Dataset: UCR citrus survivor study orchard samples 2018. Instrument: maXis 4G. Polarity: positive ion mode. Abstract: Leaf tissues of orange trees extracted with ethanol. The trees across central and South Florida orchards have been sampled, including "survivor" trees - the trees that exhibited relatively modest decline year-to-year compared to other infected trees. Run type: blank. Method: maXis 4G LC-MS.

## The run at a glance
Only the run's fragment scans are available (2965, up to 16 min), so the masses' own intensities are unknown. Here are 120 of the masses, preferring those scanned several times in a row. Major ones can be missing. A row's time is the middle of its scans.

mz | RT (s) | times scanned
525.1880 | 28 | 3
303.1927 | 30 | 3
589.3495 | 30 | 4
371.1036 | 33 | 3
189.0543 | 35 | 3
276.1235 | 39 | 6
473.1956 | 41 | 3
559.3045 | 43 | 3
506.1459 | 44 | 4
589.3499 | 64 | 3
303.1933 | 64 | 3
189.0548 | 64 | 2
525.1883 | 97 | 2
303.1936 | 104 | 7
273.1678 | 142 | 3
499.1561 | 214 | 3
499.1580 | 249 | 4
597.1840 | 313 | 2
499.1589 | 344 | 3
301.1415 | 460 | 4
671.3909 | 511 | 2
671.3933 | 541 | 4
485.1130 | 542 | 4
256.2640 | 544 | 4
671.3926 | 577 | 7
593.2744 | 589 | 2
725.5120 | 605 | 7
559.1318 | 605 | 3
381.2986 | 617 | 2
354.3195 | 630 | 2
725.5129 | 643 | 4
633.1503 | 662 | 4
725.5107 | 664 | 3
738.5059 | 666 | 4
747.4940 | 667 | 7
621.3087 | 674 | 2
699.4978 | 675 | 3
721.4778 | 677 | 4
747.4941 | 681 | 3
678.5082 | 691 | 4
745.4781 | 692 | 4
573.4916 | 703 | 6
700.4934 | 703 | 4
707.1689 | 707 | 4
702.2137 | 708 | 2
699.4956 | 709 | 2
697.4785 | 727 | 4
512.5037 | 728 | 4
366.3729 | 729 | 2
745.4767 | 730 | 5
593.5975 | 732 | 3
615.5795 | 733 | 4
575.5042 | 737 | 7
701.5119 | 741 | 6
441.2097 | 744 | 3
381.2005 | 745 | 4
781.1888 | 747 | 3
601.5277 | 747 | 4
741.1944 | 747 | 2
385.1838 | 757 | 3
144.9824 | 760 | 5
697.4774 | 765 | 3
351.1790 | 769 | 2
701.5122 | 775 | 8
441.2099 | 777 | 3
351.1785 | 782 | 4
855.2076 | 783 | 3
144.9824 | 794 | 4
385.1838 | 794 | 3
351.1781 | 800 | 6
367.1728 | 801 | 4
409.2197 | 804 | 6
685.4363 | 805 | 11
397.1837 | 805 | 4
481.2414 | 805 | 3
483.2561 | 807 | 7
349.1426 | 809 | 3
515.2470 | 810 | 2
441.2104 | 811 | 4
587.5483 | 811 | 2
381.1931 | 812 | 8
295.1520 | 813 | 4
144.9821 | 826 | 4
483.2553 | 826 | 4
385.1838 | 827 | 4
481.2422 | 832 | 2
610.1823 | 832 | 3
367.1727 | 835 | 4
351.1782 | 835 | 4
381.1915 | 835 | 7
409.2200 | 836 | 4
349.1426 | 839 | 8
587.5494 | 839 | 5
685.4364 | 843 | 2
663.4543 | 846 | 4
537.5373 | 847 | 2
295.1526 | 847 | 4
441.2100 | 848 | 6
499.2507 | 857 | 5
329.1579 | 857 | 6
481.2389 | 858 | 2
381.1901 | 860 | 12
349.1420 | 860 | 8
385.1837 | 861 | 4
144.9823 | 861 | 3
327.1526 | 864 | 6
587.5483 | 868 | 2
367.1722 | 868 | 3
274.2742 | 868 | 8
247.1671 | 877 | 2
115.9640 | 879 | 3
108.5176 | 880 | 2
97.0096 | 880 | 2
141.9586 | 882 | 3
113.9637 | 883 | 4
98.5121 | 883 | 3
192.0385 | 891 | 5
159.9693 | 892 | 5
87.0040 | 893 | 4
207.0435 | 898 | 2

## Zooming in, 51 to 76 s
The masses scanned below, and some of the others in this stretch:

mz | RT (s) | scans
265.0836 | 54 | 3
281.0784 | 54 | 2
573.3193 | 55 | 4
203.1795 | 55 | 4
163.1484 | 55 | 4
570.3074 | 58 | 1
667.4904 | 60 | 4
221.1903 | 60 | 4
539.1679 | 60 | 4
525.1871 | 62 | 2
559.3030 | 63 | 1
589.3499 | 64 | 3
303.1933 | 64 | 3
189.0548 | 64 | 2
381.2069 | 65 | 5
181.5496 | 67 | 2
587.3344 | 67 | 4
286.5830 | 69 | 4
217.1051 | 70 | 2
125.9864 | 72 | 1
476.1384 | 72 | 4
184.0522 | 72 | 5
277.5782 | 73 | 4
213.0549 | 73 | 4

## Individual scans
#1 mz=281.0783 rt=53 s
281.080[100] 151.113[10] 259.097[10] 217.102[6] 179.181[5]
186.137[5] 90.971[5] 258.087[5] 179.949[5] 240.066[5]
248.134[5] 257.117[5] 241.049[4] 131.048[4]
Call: Best ion formula, uncertain: C15H14NaO4+.

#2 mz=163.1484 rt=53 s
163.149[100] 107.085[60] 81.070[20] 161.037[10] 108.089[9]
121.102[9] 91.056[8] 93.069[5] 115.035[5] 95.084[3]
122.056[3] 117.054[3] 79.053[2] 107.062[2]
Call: The ion is C12H19+. A better scan would help confirm this.
Peak assignments:
163.149 C12H19+ precursor
107.085 C8H11+ (C4H8 lost)
93.069 C7H9+ (C5H10 lost)
81.070 C6H9+ (C6H10 lost)

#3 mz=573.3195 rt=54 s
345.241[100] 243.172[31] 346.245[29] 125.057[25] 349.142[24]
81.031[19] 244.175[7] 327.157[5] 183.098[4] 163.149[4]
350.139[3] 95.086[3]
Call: Best ion formula, uncertain: C34H46NaO6+.
Peak assignments:
327.157 C18H24NaO4+
243.172 C15H24NaO+
125.057 C5H10NaO2+
81.031 C3H6NaO+

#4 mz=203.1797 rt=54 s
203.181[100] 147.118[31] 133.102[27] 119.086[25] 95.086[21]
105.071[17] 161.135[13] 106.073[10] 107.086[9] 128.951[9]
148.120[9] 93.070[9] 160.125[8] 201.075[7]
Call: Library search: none. No confident formula. Neutral losses: C4H8 to 147.118. By mass alone: 133.102 C10H13+, 119.086 C9H11+, 107.086 C8H11+, 105.071 C8H9+, 95.086 C7H11+, 93.070 C7H9+.

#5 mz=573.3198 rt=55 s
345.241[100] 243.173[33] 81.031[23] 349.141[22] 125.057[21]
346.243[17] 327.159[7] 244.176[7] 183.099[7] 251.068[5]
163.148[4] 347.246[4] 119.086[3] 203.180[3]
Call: Best ion formula, uncertain: C34H46NaO6+.
Peak assignments:
349.141 C20H22NaO4+
327.159 C20H23O4+
251.068 C14H12NaO3+
183.099 C8H16NaO3+
163.148 C12H19+
125.057 C5H10NaO2+
81.031 C3H6NaO+

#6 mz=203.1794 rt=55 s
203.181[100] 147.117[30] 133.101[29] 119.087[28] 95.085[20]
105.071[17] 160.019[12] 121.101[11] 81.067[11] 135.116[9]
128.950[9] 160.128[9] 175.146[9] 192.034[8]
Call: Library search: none. No confident formula. Neutral losses: C4H8 to 147.117, C5H8 to 135.116. By mass alone: 147.117 C11H15+, 135.116 C10H15+, 133.101 C10H13+, 121.101 C9H13+, 105.071 C8H9+, 95.085 C7H11+.

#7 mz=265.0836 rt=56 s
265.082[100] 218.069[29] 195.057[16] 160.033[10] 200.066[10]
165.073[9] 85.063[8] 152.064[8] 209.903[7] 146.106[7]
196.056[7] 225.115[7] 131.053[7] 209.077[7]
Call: The ion is C15H14NaO3+. Another ion of the same compound would help confirm this.

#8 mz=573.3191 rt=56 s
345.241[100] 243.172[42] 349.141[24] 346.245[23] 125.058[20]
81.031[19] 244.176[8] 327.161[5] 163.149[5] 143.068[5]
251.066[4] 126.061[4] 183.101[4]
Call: Best ion formula, uncertain: C34H46NaO6+.
Peak assignments:
349.141 C20H22NaO4+
327.161 C20H23O4+
243.172 C15H24NaO+
143.068 C5H12NaO3+
125.058 C5H10NaO2+
81.031 C3H6NaO+

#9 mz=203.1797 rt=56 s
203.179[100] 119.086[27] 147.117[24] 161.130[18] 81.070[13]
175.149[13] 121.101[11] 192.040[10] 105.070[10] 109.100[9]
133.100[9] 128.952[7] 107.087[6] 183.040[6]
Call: The ion is C15H23+.

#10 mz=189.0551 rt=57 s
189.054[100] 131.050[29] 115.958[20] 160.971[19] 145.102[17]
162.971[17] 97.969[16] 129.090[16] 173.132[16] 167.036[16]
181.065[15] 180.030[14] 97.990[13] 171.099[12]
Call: The ion is C11H9O3+. Possibly formed in the source. Much of the strong signal is not assigned to this ion.

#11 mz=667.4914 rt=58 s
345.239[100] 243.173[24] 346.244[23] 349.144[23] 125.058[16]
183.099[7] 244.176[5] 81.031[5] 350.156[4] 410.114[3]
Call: Best ion formula, uncertain: C40H68NaO6+.
Peak assignments:
345.239 C20H34NaO3+
243.173 C17H23O+
183.099 C8H16NaO3+
125.058 C5H10NaO2+
81.031 C3H6NaO+

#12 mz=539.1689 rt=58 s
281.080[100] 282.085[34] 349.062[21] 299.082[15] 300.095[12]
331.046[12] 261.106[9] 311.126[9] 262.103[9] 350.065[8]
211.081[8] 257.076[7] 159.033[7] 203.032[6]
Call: Best ion formula, uncertain: C30H28NaO8+.
Peak assignments:
331.046 C16H11O8+
300.095 C15H17NaO5+•
281.080 C17H13O4+
211.081 C7H15O7+
203.032 C9H8NaO4+

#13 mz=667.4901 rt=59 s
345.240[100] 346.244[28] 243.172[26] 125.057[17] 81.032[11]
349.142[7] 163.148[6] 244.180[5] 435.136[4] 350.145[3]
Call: Best ion formula, uncertain: C40H68NaO6+.
Peak assignments:
345.240 C20H34NaO3+
243.172 C15H24NaO+
163.148 C12H19+
125.057 C5H10NaO2+
81.032 C3H6NaO+

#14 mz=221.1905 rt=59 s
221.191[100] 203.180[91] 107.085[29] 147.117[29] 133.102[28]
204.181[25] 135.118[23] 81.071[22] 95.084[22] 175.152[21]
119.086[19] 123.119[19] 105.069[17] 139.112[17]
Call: The ion is C15H25O+.

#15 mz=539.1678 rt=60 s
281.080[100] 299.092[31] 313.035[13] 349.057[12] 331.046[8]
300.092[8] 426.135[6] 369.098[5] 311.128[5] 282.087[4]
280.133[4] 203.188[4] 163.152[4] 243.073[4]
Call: Best ion formula, uncertain: C30H28NaO8+.
Peak assignments:
369.098 C20H17O7+
331.046 C16H11O8+
313.035 C16H9O7+
311.128 C19H19O4+
299.092 C17H15O5+

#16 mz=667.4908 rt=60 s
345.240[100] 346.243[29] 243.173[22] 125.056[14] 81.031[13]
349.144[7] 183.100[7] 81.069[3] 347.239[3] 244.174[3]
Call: Best ion formula, uncertain: C40H68NaO6+.
Peak assignments:
345.240 C20H34NaO3+
125.056 C5H10NaO2+
81.031 C3H6NaO+

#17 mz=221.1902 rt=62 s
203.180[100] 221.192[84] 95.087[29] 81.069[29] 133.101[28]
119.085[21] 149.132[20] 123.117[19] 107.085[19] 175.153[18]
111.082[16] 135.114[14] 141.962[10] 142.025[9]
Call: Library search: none. Ranked ion formulas (unconfirmed): C15H25O+, score 0.95. If C15H25O+: assigned ions: 203.180 C15H23+, 149.132 C11H17+, 133.101 C10H13+, 123.117 C9H15+, 119.085 C9H11+, 107.085 C8H11+, 81.069 C6H9+. Neutral losses: H2O to 203.180.

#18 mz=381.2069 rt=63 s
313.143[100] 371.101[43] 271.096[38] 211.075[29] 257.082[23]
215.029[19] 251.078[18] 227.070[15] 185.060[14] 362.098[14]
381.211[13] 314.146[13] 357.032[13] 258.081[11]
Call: Best ion formula, uncertain: C24H29O4+. A better scan would help confirm this.

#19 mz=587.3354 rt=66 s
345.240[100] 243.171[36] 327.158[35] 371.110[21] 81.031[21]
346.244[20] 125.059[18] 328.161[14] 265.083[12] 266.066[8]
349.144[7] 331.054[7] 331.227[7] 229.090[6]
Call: Best ion formula, uncertain: C35H48NaO6+.
Peak assignments:
349.144 C22H21O4+
331.227 C21H31O3+
265.083 C15H14NaO3+
243.171 C15H24NaO+
125.059 C7H9O2+
81.031 C3H6NaO+

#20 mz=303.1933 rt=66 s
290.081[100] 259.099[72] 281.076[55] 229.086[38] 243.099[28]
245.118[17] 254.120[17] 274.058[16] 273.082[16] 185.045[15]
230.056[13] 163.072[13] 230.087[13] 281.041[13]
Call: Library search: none. No confident formula.

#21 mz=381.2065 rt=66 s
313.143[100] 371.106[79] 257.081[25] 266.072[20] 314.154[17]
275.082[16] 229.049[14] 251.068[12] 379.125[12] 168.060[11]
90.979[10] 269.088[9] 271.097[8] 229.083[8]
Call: Best ion formula, uncertain: C24H29O4+.

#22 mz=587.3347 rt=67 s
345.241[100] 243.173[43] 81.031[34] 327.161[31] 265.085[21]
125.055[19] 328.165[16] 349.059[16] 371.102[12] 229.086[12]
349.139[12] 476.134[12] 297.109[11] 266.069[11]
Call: Likely formula C35H48O6 ([M+Na]+, ion C35H48NaO6+).
Peak assignments:
349.139 C20H22NaO4+
328.165 C18H25NaO4+•
297.109 C16H18NaO4+
243.173 C17H23O+
229.086 C14H13O3+
81.031 C3H6NaO+

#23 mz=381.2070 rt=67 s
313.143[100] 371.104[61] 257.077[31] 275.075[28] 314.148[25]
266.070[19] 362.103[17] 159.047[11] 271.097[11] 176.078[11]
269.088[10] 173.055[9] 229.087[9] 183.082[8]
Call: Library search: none. No confident formula. Neutral losses: C5H8 to 313.143. By mass alone: 173.055 C6H9N2O4+.

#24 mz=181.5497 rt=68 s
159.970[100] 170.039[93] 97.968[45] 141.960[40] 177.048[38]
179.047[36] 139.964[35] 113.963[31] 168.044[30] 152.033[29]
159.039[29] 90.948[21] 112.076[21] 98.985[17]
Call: Reads as inorganic or metal-containing ion. A better scan would help confirm this.

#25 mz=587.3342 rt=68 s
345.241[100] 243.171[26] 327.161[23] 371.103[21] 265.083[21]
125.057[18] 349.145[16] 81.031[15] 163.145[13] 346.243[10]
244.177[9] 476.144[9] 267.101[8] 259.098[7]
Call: Likely formula C35H48O6 ([M+Na]+, ion C35H48NaO6+).
Peak assignments:
267.101 C17H15O3+
265.083 C15H14NaO3+
243.171 C15H24NaO+
125.057 C5H10NaO2+
81.031 C3H6NaO+

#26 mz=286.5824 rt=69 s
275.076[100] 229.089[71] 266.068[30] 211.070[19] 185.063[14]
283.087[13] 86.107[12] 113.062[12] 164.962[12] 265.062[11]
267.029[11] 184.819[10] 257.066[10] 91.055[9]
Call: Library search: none. No confident formula.

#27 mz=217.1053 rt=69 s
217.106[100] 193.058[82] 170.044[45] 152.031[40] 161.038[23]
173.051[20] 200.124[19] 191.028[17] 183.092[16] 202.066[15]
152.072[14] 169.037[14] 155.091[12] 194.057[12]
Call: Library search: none. No confident formula.

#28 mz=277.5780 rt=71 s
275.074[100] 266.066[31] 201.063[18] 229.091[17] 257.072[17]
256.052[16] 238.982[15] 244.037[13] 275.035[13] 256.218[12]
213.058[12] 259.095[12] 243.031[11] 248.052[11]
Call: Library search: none. No confident formula.

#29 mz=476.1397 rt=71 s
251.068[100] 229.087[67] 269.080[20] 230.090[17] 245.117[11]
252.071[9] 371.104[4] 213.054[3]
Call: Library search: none. No confident formula.

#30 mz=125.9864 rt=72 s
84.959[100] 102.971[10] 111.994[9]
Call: Reads as calcium adduct ion (CaC3H4NO2+).

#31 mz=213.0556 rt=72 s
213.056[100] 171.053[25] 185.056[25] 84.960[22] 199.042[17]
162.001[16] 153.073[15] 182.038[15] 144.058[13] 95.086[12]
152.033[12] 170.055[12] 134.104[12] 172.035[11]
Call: Best ion formula, uncertain: C13H9O3+. Possibly formed in the source. Much of the strong signal is not assigned to this ion.

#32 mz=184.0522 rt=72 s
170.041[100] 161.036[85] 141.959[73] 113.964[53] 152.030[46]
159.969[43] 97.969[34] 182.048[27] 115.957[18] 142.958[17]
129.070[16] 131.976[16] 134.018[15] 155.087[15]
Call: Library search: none. No confident formula.

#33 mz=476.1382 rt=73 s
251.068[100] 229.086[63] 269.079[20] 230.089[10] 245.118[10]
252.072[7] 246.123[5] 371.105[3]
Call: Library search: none. No confident formula.

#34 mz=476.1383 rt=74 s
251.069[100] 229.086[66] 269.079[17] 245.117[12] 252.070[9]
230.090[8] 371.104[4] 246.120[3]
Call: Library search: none. No confident formula.

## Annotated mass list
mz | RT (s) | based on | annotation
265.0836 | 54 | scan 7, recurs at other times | probably C15H14NaO3+ (perhaps background, or a peak's tail)
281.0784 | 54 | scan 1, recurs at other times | tentatively C15H14NaO4+ (perhaps background, or a peak's tail)
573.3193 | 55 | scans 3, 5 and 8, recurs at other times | tentatively C34H46NaO6+ (perhaps background, or a peak's tail)
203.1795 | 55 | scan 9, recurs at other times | probably C15H23+ (perhaps background, or a peak's tail)
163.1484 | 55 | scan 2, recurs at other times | probably C12H19+ (perhaps background, or a peak's tail)
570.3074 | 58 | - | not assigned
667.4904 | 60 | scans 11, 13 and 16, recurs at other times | tentatively C40H68NaO6+ (perhaps background, or a peak's tail)
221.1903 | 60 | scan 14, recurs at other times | probably C15H25O+ (perhaps background, or a peak's tail)
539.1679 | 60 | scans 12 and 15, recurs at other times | tentatively C30H28NaO8+ (perhaps background, or a peak's tail)
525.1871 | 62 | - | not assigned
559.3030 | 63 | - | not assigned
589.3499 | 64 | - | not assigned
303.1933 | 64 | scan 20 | not assigned
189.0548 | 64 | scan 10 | probably C11H9O3+ (the spectrum may be mixed)
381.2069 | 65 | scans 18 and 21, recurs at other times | tentatively C24H29O4+ (perhaps background, or a peak's tail)
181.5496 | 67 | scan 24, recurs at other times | probably an inorganic or metal-containing ion (perhaps background, or a peak's tail)
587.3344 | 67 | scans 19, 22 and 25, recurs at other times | probably C35H48O6 [M+Na]+ (perhaps background, or a peak's tail)
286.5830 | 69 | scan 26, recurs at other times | not assigned (perhaps background, or a peak's tail)
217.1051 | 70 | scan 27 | not assigned
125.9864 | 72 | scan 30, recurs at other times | probably a calcium adduct ion (perhaps background, or a peak's tail)
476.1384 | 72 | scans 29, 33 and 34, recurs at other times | not assigned (perhaps background, or a peak's tail)
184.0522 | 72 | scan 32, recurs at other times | not assigned (perhaps background, or a peak's tail)
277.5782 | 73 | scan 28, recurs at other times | not assigned (perhaps background, or a peak's tail)
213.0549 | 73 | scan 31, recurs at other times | tentatively C13H9O3+ (the spectrum may be mixed) (perhaps background, or a peak's tail)